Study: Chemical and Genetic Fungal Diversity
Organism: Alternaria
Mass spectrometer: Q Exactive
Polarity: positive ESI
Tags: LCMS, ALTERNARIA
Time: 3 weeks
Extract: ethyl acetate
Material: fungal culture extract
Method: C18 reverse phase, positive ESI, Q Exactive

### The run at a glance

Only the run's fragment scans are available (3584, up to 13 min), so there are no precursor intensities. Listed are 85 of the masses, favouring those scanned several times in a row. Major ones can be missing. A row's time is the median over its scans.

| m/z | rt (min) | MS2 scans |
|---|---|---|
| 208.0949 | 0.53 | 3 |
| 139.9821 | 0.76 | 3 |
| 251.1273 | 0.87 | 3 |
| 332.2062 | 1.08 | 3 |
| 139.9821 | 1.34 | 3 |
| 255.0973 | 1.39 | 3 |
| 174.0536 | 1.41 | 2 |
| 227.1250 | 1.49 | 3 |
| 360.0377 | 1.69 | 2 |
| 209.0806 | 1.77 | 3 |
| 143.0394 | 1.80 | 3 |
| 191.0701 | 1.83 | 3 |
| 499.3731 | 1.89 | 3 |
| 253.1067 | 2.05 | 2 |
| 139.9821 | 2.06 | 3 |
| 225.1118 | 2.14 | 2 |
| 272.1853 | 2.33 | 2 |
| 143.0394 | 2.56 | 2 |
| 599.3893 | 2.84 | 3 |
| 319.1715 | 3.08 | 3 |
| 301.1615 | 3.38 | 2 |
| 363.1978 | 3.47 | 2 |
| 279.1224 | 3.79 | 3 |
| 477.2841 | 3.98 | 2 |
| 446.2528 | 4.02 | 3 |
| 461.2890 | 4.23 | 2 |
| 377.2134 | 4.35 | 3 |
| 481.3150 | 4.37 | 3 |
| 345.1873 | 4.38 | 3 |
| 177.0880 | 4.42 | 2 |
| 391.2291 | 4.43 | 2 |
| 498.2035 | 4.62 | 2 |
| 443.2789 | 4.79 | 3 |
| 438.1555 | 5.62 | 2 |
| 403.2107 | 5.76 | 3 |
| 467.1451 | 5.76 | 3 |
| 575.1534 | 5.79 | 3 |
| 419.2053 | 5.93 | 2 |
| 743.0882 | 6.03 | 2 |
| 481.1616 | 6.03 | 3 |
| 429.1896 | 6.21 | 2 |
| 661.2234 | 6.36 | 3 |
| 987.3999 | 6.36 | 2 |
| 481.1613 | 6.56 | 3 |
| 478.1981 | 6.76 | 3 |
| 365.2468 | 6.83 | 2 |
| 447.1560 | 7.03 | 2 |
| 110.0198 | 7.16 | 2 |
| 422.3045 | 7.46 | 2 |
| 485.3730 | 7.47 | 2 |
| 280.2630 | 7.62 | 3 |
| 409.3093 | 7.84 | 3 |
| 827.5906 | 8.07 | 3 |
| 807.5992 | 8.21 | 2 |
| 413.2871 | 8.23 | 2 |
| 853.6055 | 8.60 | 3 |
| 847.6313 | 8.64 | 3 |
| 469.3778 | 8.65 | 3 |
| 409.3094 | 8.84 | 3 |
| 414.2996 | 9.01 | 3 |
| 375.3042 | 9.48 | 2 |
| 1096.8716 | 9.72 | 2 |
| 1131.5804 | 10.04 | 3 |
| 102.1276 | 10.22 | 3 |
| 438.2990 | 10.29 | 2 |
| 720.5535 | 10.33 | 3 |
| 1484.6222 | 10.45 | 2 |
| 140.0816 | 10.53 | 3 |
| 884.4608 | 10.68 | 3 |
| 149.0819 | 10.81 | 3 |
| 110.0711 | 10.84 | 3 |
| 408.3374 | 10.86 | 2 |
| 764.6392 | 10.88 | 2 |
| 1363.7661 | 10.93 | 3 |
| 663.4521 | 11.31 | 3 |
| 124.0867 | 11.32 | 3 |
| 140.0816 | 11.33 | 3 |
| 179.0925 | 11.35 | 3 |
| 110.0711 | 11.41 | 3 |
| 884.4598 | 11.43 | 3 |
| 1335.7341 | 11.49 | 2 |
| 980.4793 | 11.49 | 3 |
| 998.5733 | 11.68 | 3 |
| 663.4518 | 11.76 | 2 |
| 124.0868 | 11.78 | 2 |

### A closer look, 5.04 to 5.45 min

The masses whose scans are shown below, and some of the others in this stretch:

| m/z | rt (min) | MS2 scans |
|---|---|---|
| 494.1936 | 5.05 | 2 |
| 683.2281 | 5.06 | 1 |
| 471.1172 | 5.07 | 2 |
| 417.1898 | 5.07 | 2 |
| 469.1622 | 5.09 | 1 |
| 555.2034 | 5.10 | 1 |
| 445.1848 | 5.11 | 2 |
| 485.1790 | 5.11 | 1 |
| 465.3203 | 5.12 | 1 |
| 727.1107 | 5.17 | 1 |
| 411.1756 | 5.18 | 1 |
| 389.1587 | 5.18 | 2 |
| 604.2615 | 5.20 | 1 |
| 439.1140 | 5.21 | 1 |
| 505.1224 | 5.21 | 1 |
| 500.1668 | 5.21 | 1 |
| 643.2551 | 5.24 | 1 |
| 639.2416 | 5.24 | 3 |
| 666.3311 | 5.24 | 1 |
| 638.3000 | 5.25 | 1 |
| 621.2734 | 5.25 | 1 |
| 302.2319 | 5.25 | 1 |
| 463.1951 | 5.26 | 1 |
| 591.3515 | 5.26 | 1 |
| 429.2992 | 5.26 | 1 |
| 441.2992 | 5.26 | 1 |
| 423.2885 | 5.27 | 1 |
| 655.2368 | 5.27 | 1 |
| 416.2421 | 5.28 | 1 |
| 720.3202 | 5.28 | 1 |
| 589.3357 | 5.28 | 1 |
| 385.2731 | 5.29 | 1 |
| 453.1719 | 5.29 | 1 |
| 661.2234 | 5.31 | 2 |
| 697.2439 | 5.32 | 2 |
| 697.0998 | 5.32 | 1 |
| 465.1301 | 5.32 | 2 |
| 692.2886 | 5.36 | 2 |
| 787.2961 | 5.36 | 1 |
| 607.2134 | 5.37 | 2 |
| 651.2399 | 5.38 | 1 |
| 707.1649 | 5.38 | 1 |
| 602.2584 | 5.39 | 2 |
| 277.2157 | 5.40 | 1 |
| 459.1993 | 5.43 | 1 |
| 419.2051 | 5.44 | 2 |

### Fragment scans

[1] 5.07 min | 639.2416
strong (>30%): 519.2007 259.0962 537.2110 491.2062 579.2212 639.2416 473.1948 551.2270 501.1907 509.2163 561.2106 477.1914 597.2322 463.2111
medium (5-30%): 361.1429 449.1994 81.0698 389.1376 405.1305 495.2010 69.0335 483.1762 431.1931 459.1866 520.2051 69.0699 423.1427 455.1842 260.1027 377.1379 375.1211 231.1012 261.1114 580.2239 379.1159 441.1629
Level 2: C34H38O12 | [M+H]+ | C1=C2C(=COC13CCCC(C)O3)C(=O)C(C)(OC(C)=O)C(=O)C2=C1C(=O)C(C)(OC(C)=O)C(=O)C2=COC3(CCCC(C)O3)CC21.
Peak assignments:
69.0699 C5H9+
81.0698 C6H9+
231.1012 C14H15O3+
259.0962 C15H15O4+
261.1114 C15H17O4+
361.1429 C23H21O4+
375.1211 C23H19O5+
377.1379 C23H21O5+
379.1159 C22H19O6+
389.1376 C24H21O5+
423.1427 C24H23O7+
455.1842 C29H27O5+
459.1866 C21H31O11+
463.2111 C28H31O6+
473.1948 C29H29O6+
477.1914 C28H29O7+
491.2062 C29H31O7+
495.2010 C28H31O8+
501.1907 C30H29O7+
509.2163 C29H33O8+
519.2007 C30H31O8+
537.2110 C30H33O9+
551.2270 C31H35O9+ (C3H4O3 lost)
561.2106 C32H33O9+ (C2H6O3 lost)
579.2212 C32H35O10+ (C2H4O2 lost)
597.2322 C32H37O11+ (C2H2O lost)
639.2416 precursor

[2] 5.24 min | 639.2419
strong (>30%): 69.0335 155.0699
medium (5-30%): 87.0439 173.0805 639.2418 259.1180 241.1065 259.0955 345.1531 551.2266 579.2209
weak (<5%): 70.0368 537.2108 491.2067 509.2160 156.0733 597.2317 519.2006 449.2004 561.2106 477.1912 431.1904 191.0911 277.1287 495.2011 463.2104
Likely Cochliodone A, CC(=O)OC1(C)C(=O)C2=COC3(CCCC(C)O3)CC2=C(C2=C3CC4(CCCC(C)O4)OC=C3C(=O)C(C)(OC(C)=O)C2=O)C1=O or a close isomer (C34H38O12, [M+H]+).
Chance of each structure for C34H38O12 [M+H]+:
Cochliodone A, CC(=O)OC1(C)C(=O)C2=COC3(CCCC(C)O3)CC2=C(C2=C3CC4(CCCC(C)O4)OC=C3C(=O)C(C)(OC(C)=O)C2=O)C1=O 0.43
Cochliodone E, CC(=O)OC1(C)C(=O)C2=COC(CCCC(C)O)=CC2=C(C2=C3C=C(CCCC(C)O)OC=C3C(=O)C(C)(OC(C)=O)C2=O)C1=O 0.05
something else 0.52
Peak assignments:
69.0335 C4H5O+
87.0439 C4H7O2+
155.0699 C8H11O3+
173.0805 C8H13O4+
241.1065 C12H17O5+
259.0955 C15H15O4+
259.1180 C12H19O6+
345.1531 C16H25O8+
491.2067 C29H31O7+
509.2160 C29H33O8+
537.2108 C30H33O9+
551.2266 C31H35O9+ (C3H4O3 lost)
579.2209 C32H35O10+ (C2H4O2 lost)
597.2317 C32H37O11+ (C2H2O lost)
639.2418 precursor

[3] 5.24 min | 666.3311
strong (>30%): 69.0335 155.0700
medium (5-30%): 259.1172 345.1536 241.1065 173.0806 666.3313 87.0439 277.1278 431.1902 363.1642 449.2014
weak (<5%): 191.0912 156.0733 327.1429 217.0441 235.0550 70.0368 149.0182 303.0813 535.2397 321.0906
Ion C30H52NO15+, likely [M+NH4]+ of C30H48O15; structure open. Likely class: Carboxylic acids and derivatives.
Chance of each structure for C30H48O15 [M+NH4]+:
CCOC(=O)CC(C)OC(=O)CC(C)OC(=O)CC(C)OC(=O)CC(C)OC(=O)CC(C)OC(=O)CC(C)OC(=O)CC(C)O (in silico) 0.22
something else 0.78
Peak assignments:
69.0335 C4H5O+
87.0439 C4H7O2+
155.0700 C8H11O3+
173.0806 C8H13O4+
191.0912 C8H15O5+
241.1065 C12H17O5+
259.1172 C12H19O6+
277.1278 C12H21O7+
345.1536 C16H25O8+
363.1642 C16H27O9+
431.1902 C20H31O10+
449.2014 C20H33O11+
666.3313 precursor

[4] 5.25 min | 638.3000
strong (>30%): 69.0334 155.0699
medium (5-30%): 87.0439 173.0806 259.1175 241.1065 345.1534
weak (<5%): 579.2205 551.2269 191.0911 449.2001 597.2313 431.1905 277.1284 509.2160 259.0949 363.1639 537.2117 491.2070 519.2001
Likely CC(O)CC(=O)OC(C)CC(=O)OC(C)CC(=O)OC(C)CC(=O)OC(C)CC(=O)OC(C)CC(=O)OC(C)CC(=O)O (C28H44O15, [M+NH4]+). Likely class: Carboxylic acids and derivatives.
Chance of each structure for C28H44O15 [M+NH4]+:
CC(O)CC(=O)OC(C)CC(=O)OC(C)CC(=O)OC(C)CC(=O)OC(C)CC(=O)OC(C)CC(=O)OC(C)CC(=O)O 0.77
something else 0.23
Peak assignments:
69.0334 C4H5O+
87.0439 C4H7O2+
155.0699 C8H11O3+
173.0806 C8H13O4+
241.1065 C12H17O5+
259.1175 C12H19O6+
345.1534 C16H25O8+

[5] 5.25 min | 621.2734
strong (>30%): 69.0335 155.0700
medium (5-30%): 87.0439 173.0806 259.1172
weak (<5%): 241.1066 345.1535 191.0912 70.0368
Comes out with scan 4, and together they fit one molecule, C28H44O15, as [M+NH4]+ there and [M+H]+ here. Likely CC(O)CC(=O)OC(C)CC(=O)OC(C)CC(=O)OC(C)CC(=O)OC(C)CC(=O)OC(C)CC(=O)OC(C)CC(=O)O (C28H44O15, [M+H]+). Likely class: Carboxylic acids and derivatives.
Chance of each structure for C28H44O15 [M+H]+:
CC(O)CC(=O)OC(C)CC(=O)OC(C)CC(=O)OC(C)CC(=O)OC(C)CC(=O)OC(C)CC(=O)OC(C)CC(=O)O 0.75
something else 0.25
Peak assignments:
69.0335 C4H5O+
87.0439 C4H7O2+
155.0700 C8H11O3+
173.0806 C8H13O4+
241.1066 C12H17O5+
259.1172 C12H19O6+

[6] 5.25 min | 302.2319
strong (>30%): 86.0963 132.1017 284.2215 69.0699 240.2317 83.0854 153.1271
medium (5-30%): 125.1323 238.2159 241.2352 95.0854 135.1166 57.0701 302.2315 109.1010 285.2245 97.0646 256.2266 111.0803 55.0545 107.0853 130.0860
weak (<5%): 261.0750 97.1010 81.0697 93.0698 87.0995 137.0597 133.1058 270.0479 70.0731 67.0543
Ion C16H32NO4+, likely [M+H]+ of C16H31NO4; structure open. Likely class: Carboxylic acids and derivatives.
Peak assignments:
55.0545 C4H7+
57.0701 C4H9+
69.0699 C5H9+
81.0697 C6H9+
83.0854 C6H11+
86.0963 C5H12N+
95.0854 C7H11+
97.0646 C6H9O+
97.1010 C7H13+
107.0853 C8H11+
109.1010 C8H13+
111.0803 C7H11O+
125.1323 C9H17+
130.0860 C6H12NO2+
132.1017 C6H14NO2+
135.1166 C10H15+
153.1271 C10H17O+
238.2159 C15H28NO+ (CH2O2 + H2O lost)
240.2317 C15H30NO+ (CH2O3 lost)
256.2266 C15H30NO2+ (CH2O2 lost)
284.2215 C16H30NO3+ (H2O lost)
302.2315 precursor

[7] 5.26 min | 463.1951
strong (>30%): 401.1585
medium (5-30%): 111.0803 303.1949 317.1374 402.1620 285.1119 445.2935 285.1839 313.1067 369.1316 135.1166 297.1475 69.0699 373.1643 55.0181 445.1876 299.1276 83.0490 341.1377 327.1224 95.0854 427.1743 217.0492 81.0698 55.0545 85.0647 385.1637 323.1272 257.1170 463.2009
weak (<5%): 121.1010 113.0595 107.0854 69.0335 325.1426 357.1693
Ion C24H31O9+, likely [M+H]+ of C24H30O9; structure open.
Peak assignments:
55.0181 C3H3O+
55.0545 C4H7+
69.0335 C4H5O+
69.0699 C5H9+
81.0698 C6H9+
83.0490 C5H7O+
85.0647 C5H9O+
95.0854 C7H11+
107.0854 C8H11+
111.0803 C7H11O+
113.0595 C6H9O2+
121.1010 C9H13+
135.1166 C10H15+
217.0492 C12H9O4+
257.1170 C16H17O3+
285.1119 C17H17O4+
285.1839 C19H25O2+
297.1475 C19H21O3+
299.1276 C18H19O4+
303.1949 C19H27O3+
313.1067 C18H17O5+
317.1374 C18H21O5+
325.1426 C20H21O4+
327.1224 C19H19O5+
341.1377 C20H21O5+
357.1693 C21H25O5+
369.1316 C21H21O6+
373.1643 C21H25O6+ (C3H6O3 lost)
385.1637 C22H25O6+ (C2H6O3 lost)
401.1585 C22H25O7+ (C2H6O2 lost)
427.1743 C24H27O7+ (2 H2O lost)
463.2009 precursor

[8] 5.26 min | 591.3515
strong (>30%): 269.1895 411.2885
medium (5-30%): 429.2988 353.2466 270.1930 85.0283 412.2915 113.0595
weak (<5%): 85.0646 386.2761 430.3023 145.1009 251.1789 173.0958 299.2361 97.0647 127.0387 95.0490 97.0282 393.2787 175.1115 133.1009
Ion C33H51O9+, likely [M+H]+ of C33H50O9; structure open. Likely class: Steroids and steroid derivatives.
Peak assignments:
85.0283 C4H5O2+
85.0646 C5H9O+
113.0595 C6H9O2+
269.1895 C19H25O+
353.2466 C24H33O2+
411.2885 C27H39O3+
429.2988 C27H41O4+

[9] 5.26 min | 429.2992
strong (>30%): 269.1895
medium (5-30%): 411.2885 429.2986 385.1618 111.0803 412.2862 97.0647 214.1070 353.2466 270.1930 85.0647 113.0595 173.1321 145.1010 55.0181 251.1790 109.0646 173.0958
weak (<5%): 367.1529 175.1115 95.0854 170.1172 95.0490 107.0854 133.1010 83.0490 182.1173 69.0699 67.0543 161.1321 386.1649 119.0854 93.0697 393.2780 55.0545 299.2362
Composition C27H41O4+; not identified further. Likely class: Steroids and steroid derivatives.
Peak assignments:
55.0181 C3H3O+
85.0647 C5H9O+
95.0854 C7H11+
97.0647 C6H9O+
109.0646 C7H9O+
111.0803 C7H11O+
113.0595 C6H9O2+
145.1010 C11H13+
173.0958 C12H13O+
173.1321 C13H17+
175.1115 C12H15O+
251.1790 C19H23+
269.1895 C19H25O+
353.2466 C24H33O2+ (C3H8O2 lost)
411.2885 C27H39O3+ (H2O lost)
429.2986 precursor

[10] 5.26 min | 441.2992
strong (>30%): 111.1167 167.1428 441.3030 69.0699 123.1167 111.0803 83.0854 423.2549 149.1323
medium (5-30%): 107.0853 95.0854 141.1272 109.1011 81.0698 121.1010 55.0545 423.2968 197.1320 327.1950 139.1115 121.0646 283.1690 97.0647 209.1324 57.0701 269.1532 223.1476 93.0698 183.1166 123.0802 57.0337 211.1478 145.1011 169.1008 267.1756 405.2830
Formula candidates: C28H41O4+, score 0.69. Assuming C28H41O4+: peaks explained: 327.1950 C21H27O3+, 283.1690 C19H23O2+, 269.1532 C18H21O2+, 223.1476 C17H19+, 211.1478 C16H19+, 209.1324 C16H17+, 197.1320 C15H17+, 183.1166 C14H15+, 169.1008 C13H13+, 167.1428 C11H19O+, 149.1323 C11H17+, 145.1011 C11H13+, 141.1272 C9H17O+, 139.1115 C9H15O+, 123.1167 C9H15+, 123.0802 C8H11O+, 121.1010 C9H13+, 121.0646 C8H9O+, 111.1167 C8H15+, 111.0803 C7H11O+, 109.1011 C8H13+, 107.0853 C8H11+, 97.0647 C6H9O+, 95.0854 C7H11+, 93.0698 C7H9+, 83.0854 C6H11+, 81.0698 C6H9+, 69.0699 C5H9+, 57.0701 C4H9+, 57.0337 C3H5O+, 55.0545 C4H7+. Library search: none.

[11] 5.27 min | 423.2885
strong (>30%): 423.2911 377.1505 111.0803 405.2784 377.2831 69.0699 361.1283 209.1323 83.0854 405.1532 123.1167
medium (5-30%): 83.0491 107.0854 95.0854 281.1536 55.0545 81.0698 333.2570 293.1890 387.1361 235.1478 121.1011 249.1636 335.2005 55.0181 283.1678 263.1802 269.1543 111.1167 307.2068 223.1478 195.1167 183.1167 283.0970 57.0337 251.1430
Composition C28H39O3+; not identified further. This scan alone may not settle the call.
Peak assignments:
55.0181 C3H3O+
55.0545 C4H7+
57.0337 C3H5O+
69.0699 C5H9+
81.0698 C6H9+
83.0491 C5H7O+
83.0854 C6H11+
95.0854 C7H11+
107.0854 C8H11+
111.0803 C7H11O+
111.1167 C8H15+
121.1011 C9H13+
123.1167 C9H15+
183.1167 C14H15+
195.1167 C15H15+
209.1323 C16H17+
223.1478 C17H19+
235.1478 C18H19+
249.1636 C19H21+
251.1430 C18H19O+
263.1802 C20H23+
269.1543 C18H21O2+
281.1536 C19H21O2+
283.1678 C19H23O2+
293.1890 C21H25O+
333.2570 C25H33+ (C3H6O3 lost)
335.2005 C23H27O2+ (C5H12O lost)
377.2831 C27H37O+ (CH2O2 lost)
405.2784 C28H37O2+ (H2O lost)
423.2911 precursor

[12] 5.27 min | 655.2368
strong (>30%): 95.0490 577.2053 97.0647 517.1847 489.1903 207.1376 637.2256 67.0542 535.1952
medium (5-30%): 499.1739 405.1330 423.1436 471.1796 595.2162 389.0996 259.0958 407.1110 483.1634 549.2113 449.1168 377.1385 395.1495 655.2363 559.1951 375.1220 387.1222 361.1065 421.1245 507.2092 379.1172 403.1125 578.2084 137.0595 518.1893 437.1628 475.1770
Ion C34H39O13+, likely [M+H]+ of C34H38O13; structure open.
Peak assignments:
67.0542 C5H7+
95.0490 C6H7O+
97.0647 C6H9O+
137.0595 C8H9O2+
207.1376 C13H19O2+
259.0958 C15H15O4+
361.1065 C22H17O5+
375.1220 C23H19O5+
377.1385 C23H21O5+
379.1172 C22H19O6+
387.1222 C24H19O5+
395.1495 C23H23O6+
405.1330 C24H21O6+
407.1110 C23H19O7+
423.1436 C24H23O7+
471.1796 C29H27O6+
483.1634 C26H27O9+
489.1903 C29H29O7+
517.1847 C30H29O8+
535.1952 C30H31O9+
549.2113 C31H33O9+
559.1951 C32H31O9+
577.2053 C32H33O10+ (C2H6O3 lost)
595.2162 C32H35O11+ (C2H4O2 lost)
637.2256 C34H37O12+ (H2O lost)
655.2363 precursor

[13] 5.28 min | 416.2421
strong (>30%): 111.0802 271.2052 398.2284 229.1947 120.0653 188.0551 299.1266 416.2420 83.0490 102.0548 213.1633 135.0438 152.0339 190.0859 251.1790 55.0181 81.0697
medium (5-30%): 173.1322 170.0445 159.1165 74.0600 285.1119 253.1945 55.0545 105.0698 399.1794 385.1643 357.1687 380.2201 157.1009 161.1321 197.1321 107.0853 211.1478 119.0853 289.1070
Ion formula probably C24H34NO5+.
Peak assignments:
55.0181 C3H3O+
55.0545 C4H7+
74.0600 C3H8NO+
81.0697 C6H9+
83.0490 C5H7O+
102.0548 C4H8NO2+
105.0698 C8H9+
107.0853 C8H11+
111.0802 C7H11O+
119.0853 C9H11+
120.0653 C4H10NO3+
135.0438 C8H7O2+
152.0339 C7H6NO3+
157.1009 C12H13+
159.1165 C12H15+
161.1321 C12H17+
170.0445 C7H8NO4+
173.1322 C13H17+
188.0551 C7H10NO5+
190.0859 C11H12NO2+
197.1321 C15H17+
211.1478 C16H19+
213.1633 C16H21+
229.1947 C17H25+
251.1790 C19H23+
253.1945 C19H25+
271.2052 C19H27O+
285.1119 C17H17O4+
289.1070 C16H17O5+
299.1266 C18H19O4+
357.1687 C21H25O5+ (C3H9N lost)
380.2201 C24H30NO3+ (2 H2O lost)
416.2420 precursor

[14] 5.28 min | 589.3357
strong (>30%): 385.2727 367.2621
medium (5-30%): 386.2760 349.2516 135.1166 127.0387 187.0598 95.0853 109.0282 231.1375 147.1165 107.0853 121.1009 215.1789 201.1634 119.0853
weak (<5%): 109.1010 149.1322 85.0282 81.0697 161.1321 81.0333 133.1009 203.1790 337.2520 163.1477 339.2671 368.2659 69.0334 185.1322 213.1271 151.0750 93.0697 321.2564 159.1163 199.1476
Ion C33H49O9+, likely [M+H]+ of C33H48O9; structure open.
Peak assignments:
69.0334 C4H5O+
81.0333 C5H5O+
81.0697 C6H9+
85.0282 C4H5O2+
95.0853 C7H11+
107.0853 C8H11+
109.0282 C6H5O2+
109.1010 C8H13+
119.0853 C9H11+
121.1009 C9H13+
127.0387 C6H7O3+
133.1009 C10H13+
135.1166 C10H15+
147.1165 C11H15+
149.1322 C11H17+
161.1321 C12H17+
163.1477 C12H19+
185.1322 C14H17+
187.0598 C8H11O5+
201.1634 C15H21+
203.1790 C15H23+
215.1789 C16H23+
231.1375 C15H19O2+
337.2520 C24H33O+
339.2671 C24H35O+
349.2516 C25H33O+
367.2621 C25H35O2+
385.2727 C25H37O3+

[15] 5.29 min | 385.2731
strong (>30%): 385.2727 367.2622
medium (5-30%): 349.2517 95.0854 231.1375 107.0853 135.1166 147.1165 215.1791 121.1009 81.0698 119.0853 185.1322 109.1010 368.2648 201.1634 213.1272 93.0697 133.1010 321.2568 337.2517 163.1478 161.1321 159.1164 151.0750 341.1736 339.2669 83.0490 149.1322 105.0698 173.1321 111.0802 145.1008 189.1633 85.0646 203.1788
Composition C25H37O3+; not identified further.
Peak assignments:
81.0698 C6H9+
83.0490 C5H7O+
85.0646 C5H9O+
93.0697 C7H9+
95.0854 C7H11+
105.0698 C8H9+
107.0853 C8H11+
109.1010 C8H13+
111.0802 C7H11O+
119.0853 C9H11+
121.1009 C9H13+
133.1010 C10H13+
135.1166 C10H15+
145.1008 C11H13+
147.1165 C11H15+
149.1322 C11H17+
151.0750 C9H11O2+
159.1164 C12H15+
161.1321 C12H17+
163.1478 C12H19+
173.1321 C13H17+
185.1322 C14H17+
189.1633 C14H21+
201.1634 C15H21+
203.1788 C15H23+
213.1272 C15H17O+
215.1791 C16H23+
231.1375 C15H19O2+
321.2568 C24H33+ (CH2O2 + H2O lost)
337.2517 C24H33O+ (CH4O2 lost)
339.2669 C24H35O+ (CH2O2 lost)
349.2517 C25H33O+ (2 H2O lost)
367.2622 C25H35O2+ (H2O lost)
385.2727 precursor

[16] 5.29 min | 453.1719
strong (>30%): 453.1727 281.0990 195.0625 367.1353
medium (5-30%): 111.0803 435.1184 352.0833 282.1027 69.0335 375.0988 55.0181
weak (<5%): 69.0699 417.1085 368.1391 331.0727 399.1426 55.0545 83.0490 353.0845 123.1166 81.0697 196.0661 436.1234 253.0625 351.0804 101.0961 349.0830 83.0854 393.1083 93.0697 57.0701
Ion C20H30NaO10+, likely [M+Na]+ of C20H30O10; structure open.
Chance of each structure for C20H30O10 [M+Na]+:
CC1CC(=O)OC(C)CC(=O)OC(C)CC(=O)OC(C)CC(=O)OC(C)CC(=O)O1 0.51
CCC1OC(=O)C(CC)OC(=O)C(CC)OC(=O)C(CC)OC(=O)C(CC)OC1=O 0.04
something else 0.45
Peak assignments:
55.0181 C3H3O+
69.0335 C4H5O+
69.0699 C5H9+
111.0803 C7H11O+
195.0625 C8H12NaO4+
281.0990 C12H18NaO6+
367.1353 C16H24NaO8+ (C4H6O2 lost)
453.1727 precursor

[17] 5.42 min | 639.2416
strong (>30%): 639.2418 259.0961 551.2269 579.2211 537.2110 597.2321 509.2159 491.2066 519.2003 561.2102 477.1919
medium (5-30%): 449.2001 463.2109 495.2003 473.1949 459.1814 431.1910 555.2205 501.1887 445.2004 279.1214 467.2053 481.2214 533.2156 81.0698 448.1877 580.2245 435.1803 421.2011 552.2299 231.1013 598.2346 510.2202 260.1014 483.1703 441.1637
[M+H]+ of C34H38O12; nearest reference C(C)(=O)OC1(C)C(=O)C2=COC3(CCCC(C)O3)CC2C(=C2C(=O)C(C)(OC(C)=O)C(=O)C3=COC4(C=C32)CCCC(C)O4)C1=O, or a close isomer.
Peak assignments:
81.0698 C6H9+
231.1013 C14H15O3+
259.0961 C15H15O4+
431.1910 C20H31O10+
448.1877 C27H28O6+•
459.1814 C28H27O6+
463.2109 C28H31O6+
467.2053 C27H31O7+
473.1949 C29H29O6+
477.1919 C28H29O7+
491.2066 C29H31O7+
495.2003 C28H31O8+
501.1887 C30H29O7+
509.2159 C29H33O8+
519.2003 C30H31O8+
537.2110 C30H33O9+
551.2269 C31H35O9+ (C3H4O3 lost)
555.2205 C30H35O10+ (C4H4O2 lost)
561.2102 C32H33O9+ (C2H6O3 lost)
579.2211 C32H35O10+ (C2H4O2 lost)
597.2321 C32H37O11+ (C2H2O lost)
639.2418 precursor

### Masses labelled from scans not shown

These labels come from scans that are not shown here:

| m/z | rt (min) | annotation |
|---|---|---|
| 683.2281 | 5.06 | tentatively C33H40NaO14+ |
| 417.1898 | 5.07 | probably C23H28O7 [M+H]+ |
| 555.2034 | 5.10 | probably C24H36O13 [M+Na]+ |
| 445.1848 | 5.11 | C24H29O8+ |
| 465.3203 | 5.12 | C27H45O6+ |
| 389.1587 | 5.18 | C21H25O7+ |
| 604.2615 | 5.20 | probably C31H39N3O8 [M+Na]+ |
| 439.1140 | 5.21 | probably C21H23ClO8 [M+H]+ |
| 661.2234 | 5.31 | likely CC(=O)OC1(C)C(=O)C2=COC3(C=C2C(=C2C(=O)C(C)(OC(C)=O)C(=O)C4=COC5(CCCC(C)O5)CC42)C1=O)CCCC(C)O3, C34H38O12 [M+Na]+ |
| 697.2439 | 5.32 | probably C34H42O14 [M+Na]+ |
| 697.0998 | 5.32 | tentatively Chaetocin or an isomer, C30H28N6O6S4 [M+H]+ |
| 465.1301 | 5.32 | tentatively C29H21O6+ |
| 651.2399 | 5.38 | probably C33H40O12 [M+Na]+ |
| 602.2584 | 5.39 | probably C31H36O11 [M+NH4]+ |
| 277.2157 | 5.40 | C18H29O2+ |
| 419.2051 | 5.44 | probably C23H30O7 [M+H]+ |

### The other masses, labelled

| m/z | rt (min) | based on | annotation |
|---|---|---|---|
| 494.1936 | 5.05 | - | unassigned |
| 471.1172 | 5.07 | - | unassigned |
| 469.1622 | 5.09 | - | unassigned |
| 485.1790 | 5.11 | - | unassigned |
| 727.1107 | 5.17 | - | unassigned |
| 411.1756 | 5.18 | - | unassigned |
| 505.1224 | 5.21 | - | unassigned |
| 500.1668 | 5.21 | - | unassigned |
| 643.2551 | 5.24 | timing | probably [M+Na]+ of the molecule that gives 621.2734 (C28H44O15), usually a lab contaminant |
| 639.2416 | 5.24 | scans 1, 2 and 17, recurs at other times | putatively CC(=O)OC1(C)C(=O)C2=COC3(C=C2C(=C2C(=O)C(C)(OC(C)=O)C(=O)C4=COC5(CCCC(C)O5)CC42)C1=O)CCCC(C)O3, C34H38O12 [M+H]+ (perhaps background, or a peak's tail) |
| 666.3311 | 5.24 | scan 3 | probably C30H48O15 [M+NH4]+ |
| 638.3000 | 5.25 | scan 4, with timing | probably [M+NH4]+ of the molecule that gives 621.2734 (C28H44O15), usually a lab contaminant |
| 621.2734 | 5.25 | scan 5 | likely CC(O)CC(=O)OC(C)CC(=O)OC(C)CC(=O)OC(C)CC(=O)OC(C)CC(=O)OC(C)CC(=O)OC(C)CC(=O)O, C28H44O15 [M+H]+, usually a lab contaminant |
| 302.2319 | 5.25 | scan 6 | probably C16H31NO4 [M+H]+ |
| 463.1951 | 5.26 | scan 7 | probably C24H30O9 [M+H]+ |
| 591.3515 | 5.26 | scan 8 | probably C33H50O9 [M+H]+ |
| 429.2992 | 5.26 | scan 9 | C27H41O4+ |
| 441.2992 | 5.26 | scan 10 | unassigned |
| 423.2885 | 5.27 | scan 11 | probably C28H39O3+ |
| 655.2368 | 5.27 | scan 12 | probably C34H38O13 [M+H]+ |
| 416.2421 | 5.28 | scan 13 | tentatively C24H34NO5+ |
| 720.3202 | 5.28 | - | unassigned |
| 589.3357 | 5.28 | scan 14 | probably C33H48O9 [M+H]+ |
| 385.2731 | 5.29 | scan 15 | C25H37O3+ |
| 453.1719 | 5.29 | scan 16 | probably C20H30O10 [M+Na]+ |
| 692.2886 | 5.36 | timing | probably [M+NH4]+ of the molecule that gives 697.2439 (C34H42O14) |
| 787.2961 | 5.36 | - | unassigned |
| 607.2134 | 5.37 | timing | probably [M+Na]+ of the molecule that gives 602.2584 (C31H36O11) |
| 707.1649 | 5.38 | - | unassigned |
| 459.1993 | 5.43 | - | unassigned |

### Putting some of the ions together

- At 5.25 min, 3 masses probably come from one molecule, likely CC(O)CC(=O)OC(C)CC(=O)OC(C)CC(=O)OC(C)CC(=O)OC(C)CC(=O)OC(C)CC(=O)OC(C)CC(=O)O (C28H44O15), usually a lab contaminant: 621.2734 [M+H]+, 643.2551 [M+Na]+ and 638.3000 [M+NH4]+.
- At 5.32 min, 2 masses probably come from one molecule, C34H42O14: 697.2439 [M+Na]+ and 692.2886 [M+NH4]+.
- At 5.39 min, 2 masses probably come from one molecule, C31H36O11: 602.2584 [M+NH4]+ and 607.2134 [M+Na]+.